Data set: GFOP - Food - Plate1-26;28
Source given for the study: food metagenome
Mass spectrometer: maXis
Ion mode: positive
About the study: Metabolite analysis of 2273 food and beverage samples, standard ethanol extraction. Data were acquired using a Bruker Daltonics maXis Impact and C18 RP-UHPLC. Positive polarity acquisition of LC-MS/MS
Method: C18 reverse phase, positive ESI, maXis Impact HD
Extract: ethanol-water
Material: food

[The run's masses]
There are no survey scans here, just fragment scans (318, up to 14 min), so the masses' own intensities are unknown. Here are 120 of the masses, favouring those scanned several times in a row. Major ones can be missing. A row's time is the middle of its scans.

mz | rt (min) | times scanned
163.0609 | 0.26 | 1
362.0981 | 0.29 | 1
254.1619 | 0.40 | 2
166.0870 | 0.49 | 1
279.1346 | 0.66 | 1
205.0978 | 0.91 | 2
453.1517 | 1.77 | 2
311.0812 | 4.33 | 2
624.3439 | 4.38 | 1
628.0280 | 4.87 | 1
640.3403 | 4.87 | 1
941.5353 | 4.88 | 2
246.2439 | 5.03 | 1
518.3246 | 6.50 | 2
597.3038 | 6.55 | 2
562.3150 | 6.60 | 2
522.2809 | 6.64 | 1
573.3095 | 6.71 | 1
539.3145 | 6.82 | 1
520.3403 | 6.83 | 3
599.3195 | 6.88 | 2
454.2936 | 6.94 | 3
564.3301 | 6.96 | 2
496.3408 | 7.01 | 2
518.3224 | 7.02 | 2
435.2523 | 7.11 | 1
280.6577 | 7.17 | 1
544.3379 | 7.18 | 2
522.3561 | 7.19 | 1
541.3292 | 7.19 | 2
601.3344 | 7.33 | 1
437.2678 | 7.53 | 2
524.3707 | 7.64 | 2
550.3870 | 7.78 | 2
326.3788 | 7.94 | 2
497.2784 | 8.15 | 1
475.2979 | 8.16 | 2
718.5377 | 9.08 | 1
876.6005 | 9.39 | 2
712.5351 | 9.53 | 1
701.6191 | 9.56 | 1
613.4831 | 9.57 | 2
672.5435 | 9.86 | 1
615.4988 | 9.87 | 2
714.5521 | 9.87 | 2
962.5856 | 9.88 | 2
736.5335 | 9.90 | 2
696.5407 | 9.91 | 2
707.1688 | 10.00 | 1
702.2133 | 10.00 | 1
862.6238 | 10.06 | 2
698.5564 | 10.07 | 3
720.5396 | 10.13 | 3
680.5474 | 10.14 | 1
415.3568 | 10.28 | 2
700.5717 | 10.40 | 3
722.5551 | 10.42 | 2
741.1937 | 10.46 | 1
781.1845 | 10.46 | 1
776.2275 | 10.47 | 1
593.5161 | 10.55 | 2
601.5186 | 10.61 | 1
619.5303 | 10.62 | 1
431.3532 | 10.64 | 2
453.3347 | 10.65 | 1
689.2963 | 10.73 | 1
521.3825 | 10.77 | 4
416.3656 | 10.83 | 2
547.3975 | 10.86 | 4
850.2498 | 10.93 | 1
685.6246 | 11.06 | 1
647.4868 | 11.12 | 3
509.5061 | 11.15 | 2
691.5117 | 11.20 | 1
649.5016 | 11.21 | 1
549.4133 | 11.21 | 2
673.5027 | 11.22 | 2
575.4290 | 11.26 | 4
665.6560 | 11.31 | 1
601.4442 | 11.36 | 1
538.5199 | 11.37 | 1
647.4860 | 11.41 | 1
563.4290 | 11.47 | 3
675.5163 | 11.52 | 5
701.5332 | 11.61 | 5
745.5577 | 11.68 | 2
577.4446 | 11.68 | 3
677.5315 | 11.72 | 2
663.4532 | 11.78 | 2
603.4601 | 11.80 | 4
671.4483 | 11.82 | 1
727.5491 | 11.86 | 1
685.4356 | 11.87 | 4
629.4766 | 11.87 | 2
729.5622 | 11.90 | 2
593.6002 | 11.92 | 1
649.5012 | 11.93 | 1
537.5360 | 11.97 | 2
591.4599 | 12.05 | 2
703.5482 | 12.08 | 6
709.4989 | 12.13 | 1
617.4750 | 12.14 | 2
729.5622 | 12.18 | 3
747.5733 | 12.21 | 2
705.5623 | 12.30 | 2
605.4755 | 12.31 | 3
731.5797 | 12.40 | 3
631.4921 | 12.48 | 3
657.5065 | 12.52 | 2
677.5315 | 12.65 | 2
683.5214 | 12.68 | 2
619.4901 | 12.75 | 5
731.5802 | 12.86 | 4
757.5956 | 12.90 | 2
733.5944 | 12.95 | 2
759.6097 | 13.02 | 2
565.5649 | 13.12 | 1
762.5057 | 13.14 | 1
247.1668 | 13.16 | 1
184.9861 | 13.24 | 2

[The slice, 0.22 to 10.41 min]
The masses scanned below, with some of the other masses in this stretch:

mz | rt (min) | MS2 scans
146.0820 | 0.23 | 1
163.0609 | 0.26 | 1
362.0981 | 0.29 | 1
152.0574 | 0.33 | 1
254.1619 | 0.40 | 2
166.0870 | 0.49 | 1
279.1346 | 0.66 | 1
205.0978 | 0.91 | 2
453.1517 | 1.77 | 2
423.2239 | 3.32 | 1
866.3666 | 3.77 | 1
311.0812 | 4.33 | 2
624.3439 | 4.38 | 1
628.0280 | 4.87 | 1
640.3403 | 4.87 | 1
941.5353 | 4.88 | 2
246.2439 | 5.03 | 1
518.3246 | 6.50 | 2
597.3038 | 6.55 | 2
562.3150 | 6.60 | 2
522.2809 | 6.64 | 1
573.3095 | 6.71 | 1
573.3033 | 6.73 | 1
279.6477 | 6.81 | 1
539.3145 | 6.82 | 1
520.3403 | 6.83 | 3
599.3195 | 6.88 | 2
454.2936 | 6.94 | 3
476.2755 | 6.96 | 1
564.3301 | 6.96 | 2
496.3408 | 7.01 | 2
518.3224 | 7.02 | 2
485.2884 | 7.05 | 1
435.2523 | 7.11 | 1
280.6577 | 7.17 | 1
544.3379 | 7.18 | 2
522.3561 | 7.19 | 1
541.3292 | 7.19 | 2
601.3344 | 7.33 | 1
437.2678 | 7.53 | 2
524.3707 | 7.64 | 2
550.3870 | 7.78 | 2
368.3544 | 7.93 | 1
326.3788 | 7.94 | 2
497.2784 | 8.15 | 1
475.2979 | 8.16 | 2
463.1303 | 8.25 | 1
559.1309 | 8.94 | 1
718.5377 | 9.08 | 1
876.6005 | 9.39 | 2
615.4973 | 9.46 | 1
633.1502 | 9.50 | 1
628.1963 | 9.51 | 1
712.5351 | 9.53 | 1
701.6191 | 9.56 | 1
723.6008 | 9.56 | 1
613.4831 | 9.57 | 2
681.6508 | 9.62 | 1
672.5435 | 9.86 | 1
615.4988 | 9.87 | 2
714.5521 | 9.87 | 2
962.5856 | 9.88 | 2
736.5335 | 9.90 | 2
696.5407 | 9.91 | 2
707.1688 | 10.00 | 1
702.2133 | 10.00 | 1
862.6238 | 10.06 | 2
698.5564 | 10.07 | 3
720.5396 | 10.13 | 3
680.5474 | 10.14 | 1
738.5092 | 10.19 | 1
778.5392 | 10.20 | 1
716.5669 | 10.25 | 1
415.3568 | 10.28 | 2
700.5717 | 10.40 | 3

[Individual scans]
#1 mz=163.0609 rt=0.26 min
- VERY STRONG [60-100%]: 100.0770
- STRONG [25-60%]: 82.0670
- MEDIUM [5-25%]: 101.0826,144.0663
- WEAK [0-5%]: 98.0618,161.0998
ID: Small ions: 100.0770 C5H10NO+. Formula: undetermined. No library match.

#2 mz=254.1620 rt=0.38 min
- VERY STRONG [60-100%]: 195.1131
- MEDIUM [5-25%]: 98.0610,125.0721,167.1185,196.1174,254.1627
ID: Tentatively Verpacamide A, NC(N)=NCCCC1NC(=O)C2CCCN2C1=O or a related isomer (C11H19N5O2, [M+H]+). Likely class: Carboxylic acids and derivatives.
Annotated peaks: 98.0610 C5H8NO+ loss of C6H12N4O; 125.0721 C6H9N2O+ loss of C5H11N3O; 167.1185 C9H15N2O+ loss of C2H5N3O; 254.1627 precursor

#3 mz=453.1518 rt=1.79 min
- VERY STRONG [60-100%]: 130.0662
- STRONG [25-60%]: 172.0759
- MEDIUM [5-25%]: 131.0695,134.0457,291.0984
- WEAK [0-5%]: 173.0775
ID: Ion C20H25N2O10+, likely [M+H]+ of C20H24N2O10; structure open.
Structure candidates for C20H24N2O10 [M+H]+, most likely first: O=C(O)CC(NC(=O)Cc1cn(C2OC(CO)C(O)C(O)C2O)c2ccccc12)C(=O)O (in silico), p=16%; not listed, p=84%
Annotated peaks: 130.0662 C9H8N+; 134.0457 C4H8NO4+; 172.0759 C11H10NO+; 291.0984 C14H15N2O5+ loss of C6H10O5

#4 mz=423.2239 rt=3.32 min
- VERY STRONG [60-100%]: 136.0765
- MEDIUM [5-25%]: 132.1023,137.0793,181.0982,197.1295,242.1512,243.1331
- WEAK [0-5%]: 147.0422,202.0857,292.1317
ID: Tentatively Tyr-Gln-Leu, CC(C)CC(NC(=O)C(CCC(N)=O)NC(=O)C(N)Cc1ccc(O)cc1)C(=O)O or a related isomer (C20H30N4O6, [M+H]+). Likely class: Carboxylic acids and derivatives. A better scan would help confirm this.
Structure candidates for C20H30N4O6 [M+H]+, most likely first: Tyr-Gln-Leu, CC(C)CC(NC(=O)C(CCC(N)=O)NC(=O)C(N)Cc1ccc(O)cc1)C(=O)O, p=28%; Tyr-Gln-Ile, CCC(C)C(NC(=O)C(CCC(N)=O)NC(=O)C(N)Cc1ccc(O)cc1)C(=O)O, p=9%; not listed, p=63%
Annotated peaks: 132.1023 C6H14NO2+; 136.0765 C8H10NO+; 147.0422 C4H7N2O4+; 181.0982 C9H13N2O2+; 197.1295 C10H17N2O2+; 242.1512 C11H20N3O3+ loss of C9H11NO3; 243.1331 C6H19N4O6+ loss of C14H12; 292.1317 C14H18N3O4+ loss of C6H13NO2

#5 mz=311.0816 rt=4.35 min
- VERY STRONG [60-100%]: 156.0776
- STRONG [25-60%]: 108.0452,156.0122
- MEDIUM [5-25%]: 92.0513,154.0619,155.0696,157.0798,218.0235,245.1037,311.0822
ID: [M+H]+ of C12H14N4O4S, probably Sulfadimethoxine, COc1cc(NS(=O)(=O)c2ccc(N)cc2)nc(OC)n1. Likely class: Benzene and substituted derivatives.
Structure candidates for C12H14N4O4S [M+H]+, most likely first: Sulfadimethoxine, COc1cc(NS(=O)(=O)c2ccc(N)cc2)nc(OC)n1, p=79%; sulphamoprine, COc1cc(OC)nc(NS(=O)(=O)c2ccc(N)cc2)n1, p=9%; Sulfadoxine, COc1ncnc(NS(=O)(=O)c2ccc(N)cc2)c1OC, p=5%; not listed, p=7%
Annotated peaks: 92.0513 C6H6N+; 108.0452 C6H6NO+; 154.0619 C6H8N3O2+ loss of C6H7NO2S; 156.0122 C6H6NO2S+ loss of C6H9N3O2; 156.0776 C6H10N3O2+ loss of C6H5NO2S; 218.0235 C6H8N3O4S+ loss of C6H7N; 245.1037 C12H13N4O2+ loss of H2O2S; 311.0822 precursor

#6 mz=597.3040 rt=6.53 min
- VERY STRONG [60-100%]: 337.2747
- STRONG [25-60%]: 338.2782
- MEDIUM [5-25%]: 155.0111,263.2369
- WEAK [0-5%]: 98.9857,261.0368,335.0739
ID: Tentatively the lipid LPI 18:2 (C27H49O12P, [M+H]+).
Annotated peaks: 98.9857 H4O4P+; 155.0111 C3H8O5P+; 263.2369 C18H31O+; 335.0739 C9H20O11P+; 337.2747 C21H37O3+

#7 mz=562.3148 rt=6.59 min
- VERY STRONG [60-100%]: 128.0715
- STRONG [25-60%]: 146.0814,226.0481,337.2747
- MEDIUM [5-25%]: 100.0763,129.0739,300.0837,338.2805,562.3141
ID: Small ions: 146.0814 C6H12NO3+. Ranked ion formulas (unconfirmed): C29H44N3O8+, score 0.18; C30H48N3O3S2+, score 0.14. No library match.

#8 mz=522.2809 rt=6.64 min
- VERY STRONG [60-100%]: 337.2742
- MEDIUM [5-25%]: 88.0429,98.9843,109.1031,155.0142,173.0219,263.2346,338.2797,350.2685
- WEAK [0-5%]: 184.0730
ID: Ion formula C24H45NO9P+; adduct and structure open. Likely class: Glycerophospholipids.
Annotated peaks: 98.9843 H4O4P+; 109.1031 C8H13+; 173.0219 C3H10O6P+; 337.2742 C21H37O3+ loss of C3H8NO6P

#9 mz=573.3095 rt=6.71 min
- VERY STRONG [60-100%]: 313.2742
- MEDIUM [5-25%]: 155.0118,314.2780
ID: Likely the lipid LPI 16:0 (C25H49O12P, [M+H]+).
Annotated peaks: 155.0118 C3H8O5P+; 313.2742 C19H37O3+

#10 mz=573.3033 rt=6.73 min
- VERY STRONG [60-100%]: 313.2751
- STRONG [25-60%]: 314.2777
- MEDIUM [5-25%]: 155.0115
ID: Likely the lipid LPI 16:0 (C25H49O12P, [M+H]+).
Annotated peaks: 155.0115 C3H8O5P+; 313.2751 C19H37O3+

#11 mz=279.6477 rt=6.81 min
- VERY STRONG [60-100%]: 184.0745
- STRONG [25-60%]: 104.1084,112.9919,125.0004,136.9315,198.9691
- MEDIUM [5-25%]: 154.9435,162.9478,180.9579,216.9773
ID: Formula: undetermined. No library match.

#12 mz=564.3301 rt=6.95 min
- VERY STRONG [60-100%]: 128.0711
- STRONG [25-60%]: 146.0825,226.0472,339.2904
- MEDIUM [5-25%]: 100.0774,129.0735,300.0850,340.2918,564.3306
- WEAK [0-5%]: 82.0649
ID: Ion formula probably C25H52NNaO9P+. This ion alone may not settle the call.
Annotated peaks: 82.0649 C5H8N+; 100.0774 C5H10NO+; 128.0711 C6H10NO2+; 146.0825 C6H12NO3+; 226.0472 C4H14NNaO6P+; 564.3306 precursor

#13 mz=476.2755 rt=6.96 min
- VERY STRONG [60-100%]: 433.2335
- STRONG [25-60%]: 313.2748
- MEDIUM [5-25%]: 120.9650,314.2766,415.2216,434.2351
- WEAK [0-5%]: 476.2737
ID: Tentatively the lipid LPE 16:0 (C21H44NO7P, [M+Na]+).
Annotated peaks: 313.2748 C19H37O3+ loss of C2H7NNaO4P; 433.2335 C19H39NaO7P+ loss of C2H5N; 476.2737 precursor

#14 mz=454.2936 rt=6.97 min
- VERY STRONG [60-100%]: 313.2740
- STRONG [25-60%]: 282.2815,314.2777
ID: Appears at about the same time as scan 13, and together they fit one molecule, C21H44NO7P, as [M+Na]+ there and [M+H]+ here. LPE 16:0, C21H44NO7P, [M+H]+; lysophosphatidylethanolamine by its class-specific fragments.
Annotated peaks: 282.2815 C18H36NO+ loss of C3H9O6P; 313.2740 C19H37O3+ loss of C2H8NO4P

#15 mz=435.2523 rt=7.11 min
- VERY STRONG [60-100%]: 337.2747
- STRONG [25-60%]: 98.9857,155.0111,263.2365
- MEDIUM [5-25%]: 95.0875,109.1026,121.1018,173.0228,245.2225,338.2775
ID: Tentatively the lipid LPA 18:2 (C21H39O7P, [M+H]+).
Annotated peaks: 95.0875 C7H11+; 98.9857 H4O4P+; 109.1026 C8H13+; 121.1018 C9H13+; 155.0111 C3H8O5P+; 173.0228 C3H10O6P+; 337.2747 C21H37O3+ loss of H3PO4

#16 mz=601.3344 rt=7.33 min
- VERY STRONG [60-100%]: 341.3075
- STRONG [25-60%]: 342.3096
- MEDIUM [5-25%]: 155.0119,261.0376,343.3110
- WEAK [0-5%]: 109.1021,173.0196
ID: Likely the lipid LPI 18:0 (C27H53O12P, [M+H]+).
Annotated peaks: 109.1021 C8H13+; 155.0119 C3H8O5P+; 261.0376 C6H14O9P+; 341.3075 C21H41O3+

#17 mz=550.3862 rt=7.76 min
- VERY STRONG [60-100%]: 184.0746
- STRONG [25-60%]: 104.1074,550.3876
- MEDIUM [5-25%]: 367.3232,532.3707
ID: Tentatively the lipid LPC 20:1 (C28H56NO7P, [M+H]+).
Annotated peaks: 104.1074 C5H14NO+; 184.0746 C5H15NO4P+; 367.3232 C23H43O3+ loss of C5H14NO4P; 550.3876 precursor

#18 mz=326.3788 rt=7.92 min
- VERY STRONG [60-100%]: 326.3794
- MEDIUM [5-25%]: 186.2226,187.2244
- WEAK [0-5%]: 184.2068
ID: Likely Didecyl-dimethylammonium, CCCCCCCCCC[N+](C)(C)CCCCCCCCCC or a close isomer (C22H48N, [M]+).
Annotated peaks: 184.2068 C12H26N+ loss of C10H22; 186.2226 C12H28N+ loss of C10H20; 326.3794 precursor

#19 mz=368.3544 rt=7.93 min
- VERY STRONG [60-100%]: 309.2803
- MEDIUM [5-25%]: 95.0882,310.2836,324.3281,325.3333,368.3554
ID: Ion C23H46NO2+, likely [M]+ of C23H46NO2; structure open.
Annotated peaks: 309.2803 C20H37O2+ loss of C3H9N; 324.3281 C21H42NO+ loss of C2H4O; 368.3554 precursor

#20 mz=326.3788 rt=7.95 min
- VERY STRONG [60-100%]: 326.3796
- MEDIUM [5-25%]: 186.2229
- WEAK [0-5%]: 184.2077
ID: Tentatively Didecyl-dimethylammonium, CCCCCCCCCC[N+](C)(C)CCCCCCCCCC or a related isomer (C22H48N, [M]+). A better scan would help confirm this.
Annotated peaks: 184.2077 C12H26N+ loss of C10H22; 186.2229 C12H28N+ loss of C10H20; 326.3796 precursor

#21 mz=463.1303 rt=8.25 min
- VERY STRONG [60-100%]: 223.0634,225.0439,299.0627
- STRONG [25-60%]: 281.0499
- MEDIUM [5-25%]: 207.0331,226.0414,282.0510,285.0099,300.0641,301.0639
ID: Formula: undetermined. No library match.

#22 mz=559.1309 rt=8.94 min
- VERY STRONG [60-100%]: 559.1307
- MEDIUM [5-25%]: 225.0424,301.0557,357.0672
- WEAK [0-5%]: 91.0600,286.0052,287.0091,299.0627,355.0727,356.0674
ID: Likely siloxane background ion. A better scan would help confirm this.

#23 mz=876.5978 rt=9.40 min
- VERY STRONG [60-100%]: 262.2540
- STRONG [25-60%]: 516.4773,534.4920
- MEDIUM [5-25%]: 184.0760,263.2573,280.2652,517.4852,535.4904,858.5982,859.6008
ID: Tentatively the lipid Hex2Cer 34:2;O3 (C46H85NO14, [M+H]+).
Annotated peaks: 184.0760 C12H10NO+; 262.2540 C18H32N+; 280.2652 C18H34NO+; 517.4852 C31H65O5+; 534.4920 C34H64NO3+; 858.5982 C46H84NO13+ loss of H2O

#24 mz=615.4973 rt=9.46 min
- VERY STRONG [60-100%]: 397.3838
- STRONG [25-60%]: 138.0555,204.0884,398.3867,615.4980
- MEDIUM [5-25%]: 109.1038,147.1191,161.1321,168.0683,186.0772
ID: Ion formula probably C39H67O5+. A better scan would help confirm this.

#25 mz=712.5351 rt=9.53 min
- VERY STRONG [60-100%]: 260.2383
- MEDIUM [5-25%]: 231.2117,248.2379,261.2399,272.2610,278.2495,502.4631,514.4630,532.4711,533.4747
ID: Tentatively the lipid HexCer 34:3;O3 (C40H73NO9, [M+H]+).
Annotated peaks: 231.2117 C17H27+; 248.2379 C17H30N+; 260.2383 C18H30N+; 272.2610 C16H34NO2+; 278.2495 C18H32NO+

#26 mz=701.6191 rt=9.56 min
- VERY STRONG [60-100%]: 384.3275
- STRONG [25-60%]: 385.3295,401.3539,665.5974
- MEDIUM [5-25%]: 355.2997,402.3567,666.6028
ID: Ion formula probably C44H81N2O4+.
Structure candidates for C44H80N2O4 [M+H]+, most likely first: CCCCCCC(O)CCCCCCCCCCC(=O)NCc1cccc(CNC(=O)CCCCCCCCCCC(O)CCCCCC)c1, p=28%; CCCCCCC(O)CCCCCCCCCCC(=O)NCc1ccc(CNC(=O)CCCCCCCCCCC(O)CCCCCC)cc1, p=17%; CCCCCCCC(O)CCCCCCCCCC(=O)NCc1cccc(CNC(=O)CCCCCCCCCC(O)CCCCCCC)c1, p=3%; not listed, p=52%
Annotated peaks: 384.3275 C26H42NO+; 401.3539 C26H45N2O+

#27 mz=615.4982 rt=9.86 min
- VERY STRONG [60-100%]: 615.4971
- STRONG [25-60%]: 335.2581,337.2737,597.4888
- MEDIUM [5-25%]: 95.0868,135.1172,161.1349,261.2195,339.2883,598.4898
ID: Neutral losses: H2O to 597.4888. Small ions: 161.1349 C12H17+, 95.0868 C7H11+. Formula: undetermined. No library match.

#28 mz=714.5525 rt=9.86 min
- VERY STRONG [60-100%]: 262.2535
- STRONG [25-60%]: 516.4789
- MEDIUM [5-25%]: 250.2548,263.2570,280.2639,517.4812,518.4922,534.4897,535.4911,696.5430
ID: Tentatively the lipid HexCer 34:2;O3 (C40H75NO9, [M+H]+).
Annotated peaks: 250.2548 C17H32N+; 262.2535 C18H32N+; 280.2639 C18H34NO+; 516.4789 C34H62NO2+ loss of C6H14O7; 534.4897 C34H64NO3+ loss of C6H12O6; 696.5430 C40H74NO8+ loss of H2O

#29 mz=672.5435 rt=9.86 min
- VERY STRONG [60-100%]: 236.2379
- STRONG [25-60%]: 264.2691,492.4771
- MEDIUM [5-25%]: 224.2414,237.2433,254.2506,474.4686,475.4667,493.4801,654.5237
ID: Fragments are those of a hexosylceramide. Mass fits HexCer 32:1;O2, C38H73NO8, as [M+H]+. Sum composition; the individual chains are not resolved.
Annotated peaks: 236.2379 C16H30N+; 254.2506 C16H32NO+; 264.2691 C18H34N+; 474.4686 C32H60NO+ loss of C6H14O7; 492.4771 C32H62NO2+ loss of C6H12O6

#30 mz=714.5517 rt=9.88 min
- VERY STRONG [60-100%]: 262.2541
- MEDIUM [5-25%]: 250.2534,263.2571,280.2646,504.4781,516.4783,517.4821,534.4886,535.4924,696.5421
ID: Tentatively the lipid HexCer 34:2;O3 (C40H75NO9, [M+H]+).
Annotated peaks: 250.2534 C17H32N+; 262.2541 C18H32N+; 280.2646 C18H34NO+; 504.4781 C33H62NO2+; 534.4886 C34H64NO3+ loss of C6H12O6; 696.5421 C40H74NO8+ loss of H2O

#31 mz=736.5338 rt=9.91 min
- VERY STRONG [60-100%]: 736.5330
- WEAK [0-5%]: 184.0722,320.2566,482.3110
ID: Comes out with scan 28, and together they fit one molecule, C40H75NO9, as [M+H]+ there and [M+Na]+ here. Without that clue: Ion formula probably C42H75NO7P+. A better scan would help confirm this.

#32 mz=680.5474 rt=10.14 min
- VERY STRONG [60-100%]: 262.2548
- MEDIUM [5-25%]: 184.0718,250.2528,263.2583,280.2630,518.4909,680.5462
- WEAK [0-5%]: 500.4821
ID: Ion C40H74NO7+, likely [M+H-H2O]+ of C40H75NO8; structure open.
Annotated peaks: 250.2528 C17H32N+; 262.2548 C18H32N+; 680.5462 precursor

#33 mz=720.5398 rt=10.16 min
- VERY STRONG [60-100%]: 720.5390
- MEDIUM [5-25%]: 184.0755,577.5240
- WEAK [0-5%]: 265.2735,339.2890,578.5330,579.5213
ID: Neutral losses: C2H8NO4P to 579.5213. Ranked ion formulas (unconfirmed): C40H75NNaO8+, score 0.12. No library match.

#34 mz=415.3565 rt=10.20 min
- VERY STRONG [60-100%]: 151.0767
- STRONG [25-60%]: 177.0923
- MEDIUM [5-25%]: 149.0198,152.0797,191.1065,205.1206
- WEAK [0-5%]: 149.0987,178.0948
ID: Ranked ion formulas (unconfirmed): C28H47O2+, score 0.29. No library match.

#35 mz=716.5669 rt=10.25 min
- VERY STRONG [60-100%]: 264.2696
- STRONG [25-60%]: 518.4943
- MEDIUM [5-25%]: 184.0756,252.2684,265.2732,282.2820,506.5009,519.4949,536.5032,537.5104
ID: C40H77NO9, [M+H]+: HexCer 34:1;O3 or an isomer (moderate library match).
Annotated peaks: 184.0756 C12H10NO+; 264.2696 C18H34N+; 282.2820 C18H36NO+

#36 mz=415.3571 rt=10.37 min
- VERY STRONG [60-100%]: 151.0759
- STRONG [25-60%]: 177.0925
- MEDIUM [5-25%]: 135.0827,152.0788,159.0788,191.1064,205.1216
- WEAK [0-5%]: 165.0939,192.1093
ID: Ion formula probably C28H47O2+. A better scan would help confirm this.
Structure candidates for C28H46O2 [M+H]+, most likely first: CC(C)=CCCC(C)CCCC(C)CCCC1(C)CCc2cc(O)c(C)c(C)c2O1, p=12%; CC(C)=CCCC(C)CCCC(C)CCCC1(C)CCc2c(C)c(O)cc(C)c2O1, p=6%; not listed, p=82%
Annotated peaks: 135.0827 C9H11O+; 151.0759 C9H11O2+; 177.0925 C11H13O2+

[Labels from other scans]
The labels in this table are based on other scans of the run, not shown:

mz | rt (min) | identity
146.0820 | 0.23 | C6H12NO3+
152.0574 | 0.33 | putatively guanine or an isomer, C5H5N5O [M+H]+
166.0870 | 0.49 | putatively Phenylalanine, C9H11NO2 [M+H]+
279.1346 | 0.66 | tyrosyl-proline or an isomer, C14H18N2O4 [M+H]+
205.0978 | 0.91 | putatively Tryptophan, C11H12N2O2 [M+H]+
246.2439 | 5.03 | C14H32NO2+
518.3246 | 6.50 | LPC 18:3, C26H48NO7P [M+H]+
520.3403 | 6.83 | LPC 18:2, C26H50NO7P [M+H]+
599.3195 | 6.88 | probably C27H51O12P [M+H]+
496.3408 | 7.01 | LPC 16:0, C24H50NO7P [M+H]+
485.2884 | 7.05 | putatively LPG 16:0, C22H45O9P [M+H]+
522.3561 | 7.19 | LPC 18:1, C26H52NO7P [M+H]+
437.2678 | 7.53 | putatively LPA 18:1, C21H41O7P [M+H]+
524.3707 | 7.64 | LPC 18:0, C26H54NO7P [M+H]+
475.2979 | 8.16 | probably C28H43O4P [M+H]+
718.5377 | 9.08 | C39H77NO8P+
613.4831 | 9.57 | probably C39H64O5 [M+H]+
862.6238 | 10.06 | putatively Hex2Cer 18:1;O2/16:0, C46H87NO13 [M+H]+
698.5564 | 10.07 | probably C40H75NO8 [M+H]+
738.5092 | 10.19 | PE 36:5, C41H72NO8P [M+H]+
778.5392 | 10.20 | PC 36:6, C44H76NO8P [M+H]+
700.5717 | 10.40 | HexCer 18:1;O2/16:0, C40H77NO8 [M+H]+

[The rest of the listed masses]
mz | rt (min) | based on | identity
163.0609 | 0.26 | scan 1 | unlabelled
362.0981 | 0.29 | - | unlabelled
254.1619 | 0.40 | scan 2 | tentatively Verpacamide A or an isomer, C11H19N5O2 [M+H]+
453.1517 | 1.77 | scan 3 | probably C20H24N2O10 [M+H]+
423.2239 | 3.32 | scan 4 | tentatively Tyr-Gln-Leu or an isomer, C20H30N4O6 [M+H]+
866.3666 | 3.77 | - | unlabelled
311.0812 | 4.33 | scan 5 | likely Sulfadimethoxine, C12H14N4O4S [M+H]+, often an added standard
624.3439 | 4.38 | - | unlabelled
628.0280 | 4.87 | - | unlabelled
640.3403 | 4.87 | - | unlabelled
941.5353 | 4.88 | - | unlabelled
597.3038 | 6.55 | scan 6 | tentatively LPI 18:2, C27H49O12P [M+H]+
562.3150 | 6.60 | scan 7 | unlabelled
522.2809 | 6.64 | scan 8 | C24H45NO9P+
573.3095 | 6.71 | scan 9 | likely LPI 16:0, C25H49O12P [M+H]+
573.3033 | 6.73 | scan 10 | likely LPI 16:0, C25H49O12P [M+H]+
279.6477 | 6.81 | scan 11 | unlabelled
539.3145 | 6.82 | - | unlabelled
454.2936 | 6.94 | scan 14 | LPE 16:0, C21H44NO7P [M+H]+
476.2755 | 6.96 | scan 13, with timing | probably [M+Na]+ of the molecule that gives 454.2936 (LPE 16:0)
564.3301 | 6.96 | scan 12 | tentatively C25H52NNaO9P+
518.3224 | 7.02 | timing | probably [M+Na]+ of the molecule that gives 496.3408 (LPC 16:0)
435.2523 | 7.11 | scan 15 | tentatively LPA 18:2, C21H39O7P [M+H]+
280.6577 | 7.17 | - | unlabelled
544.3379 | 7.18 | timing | probably [M+Na]+ of the molecule that gives 522.3561 (LPC 18:1)
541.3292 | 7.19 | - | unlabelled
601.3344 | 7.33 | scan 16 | likely LPI 18:0, C27H53O12P [M+H]+
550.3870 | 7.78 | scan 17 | tentatively LPC 20:1, C28H56NO7P [M+H]+
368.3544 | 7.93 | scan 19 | probably C23H46NO2 [M]+
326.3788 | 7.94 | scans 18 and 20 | likely Didecyl-dimethylammonium or an isomer, C22H48N [M]+, usually a lab contaminant
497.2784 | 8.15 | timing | probably [M+Na]+ of the molecule that gives 475.2979 (C28H43O4P)
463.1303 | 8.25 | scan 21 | unlabelled
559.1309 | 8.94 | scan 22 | probably a siloxane background ion
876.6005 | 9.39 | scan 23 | tentatively Hex2Cer 34:2;O3, C46H85NO14 [M+H]+
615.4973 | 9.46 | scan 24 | tentatively C39H67O5+
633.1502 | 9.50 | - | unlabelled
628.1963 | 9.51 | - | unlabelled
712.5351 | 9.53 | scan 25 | tentatively HexCer 34:3;O3, C40H73NO9 [M+H]+
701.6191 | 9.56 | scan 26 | tentatively C44H81N2O4+
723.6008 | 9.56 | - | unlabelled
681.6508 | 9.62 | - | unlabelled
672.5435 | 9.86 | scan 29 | HexCer 32:1;O2, C38H73NO8 [M+H]+
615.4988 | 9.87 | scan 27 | unlabelled
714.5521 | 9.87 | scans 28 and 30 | tentatively HexCer 34:2;O3, C40H75NO9 [M+H]+
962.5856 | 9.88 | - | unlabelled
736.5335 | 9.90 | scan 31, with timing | tentatively C42H75NO7P+, though it may just be [M+Na]+ of the molecule that gives 714.5521 (tentatively HexCer 34:2;O3)
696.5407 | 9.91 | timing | probably [M+H-H2O]+ of the molecule that gives 714.5521 (tentatively HexCer 34:2;O3)
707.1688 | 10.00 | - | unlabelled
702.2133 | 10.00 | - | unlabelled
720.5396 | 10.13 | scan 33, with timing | probably [M+Na]+ of the molecule that gives 698.5564 (C40H75NO8)
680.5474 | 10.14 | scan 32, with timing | probably [M+H-H2O]+ of the molecule that gives 698.5564 (C40H75NO8)
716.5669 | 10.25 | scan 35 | tentatively HexCer 34:1;O3 or an isomer, C40H77NO9 [M+H]+
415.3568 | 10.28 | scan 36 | tentatively C28H47O2+

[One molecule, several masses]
- At 6.94 min, 2 masses probably come from one molecule, LPE 16:0 (C21H44NO7P): 454.2936 [M+H]+ and 476.2755 [M+Na]+.
- At 7.01 min, 2 masses probably come from one molecule, LPC 16:0 (C24H50NO7P): 496.3408 [M+H]+ and 518.3224 [M+Na]+.
- At 7.19 min, 2 masses probably come from one molecule, LPC 18:1 (C26H52NO7P): 522.3561 [M+H]+ and 544.3379 [M+Na]+.
- At 8.16 min, 2 masses probably come from one molecule, C28H43O4P: 475.2979 [M+H]+ and 497.2784 [M+Na]+.
- At 9.87 min, 2 masses probably come from one molecule, tentatively HexCer 34:2;O3 (C40H75NO9): 714.5521 [M+H]+ and 696.5407 [M+H-H2O]+.
- At 10.07 min, 3 masses probably come from one molecule, C40H75NO8: 698.5564 [M+H]+, 720.5396 [M+Na]+ and 680.5474 [M+H-H2O]+.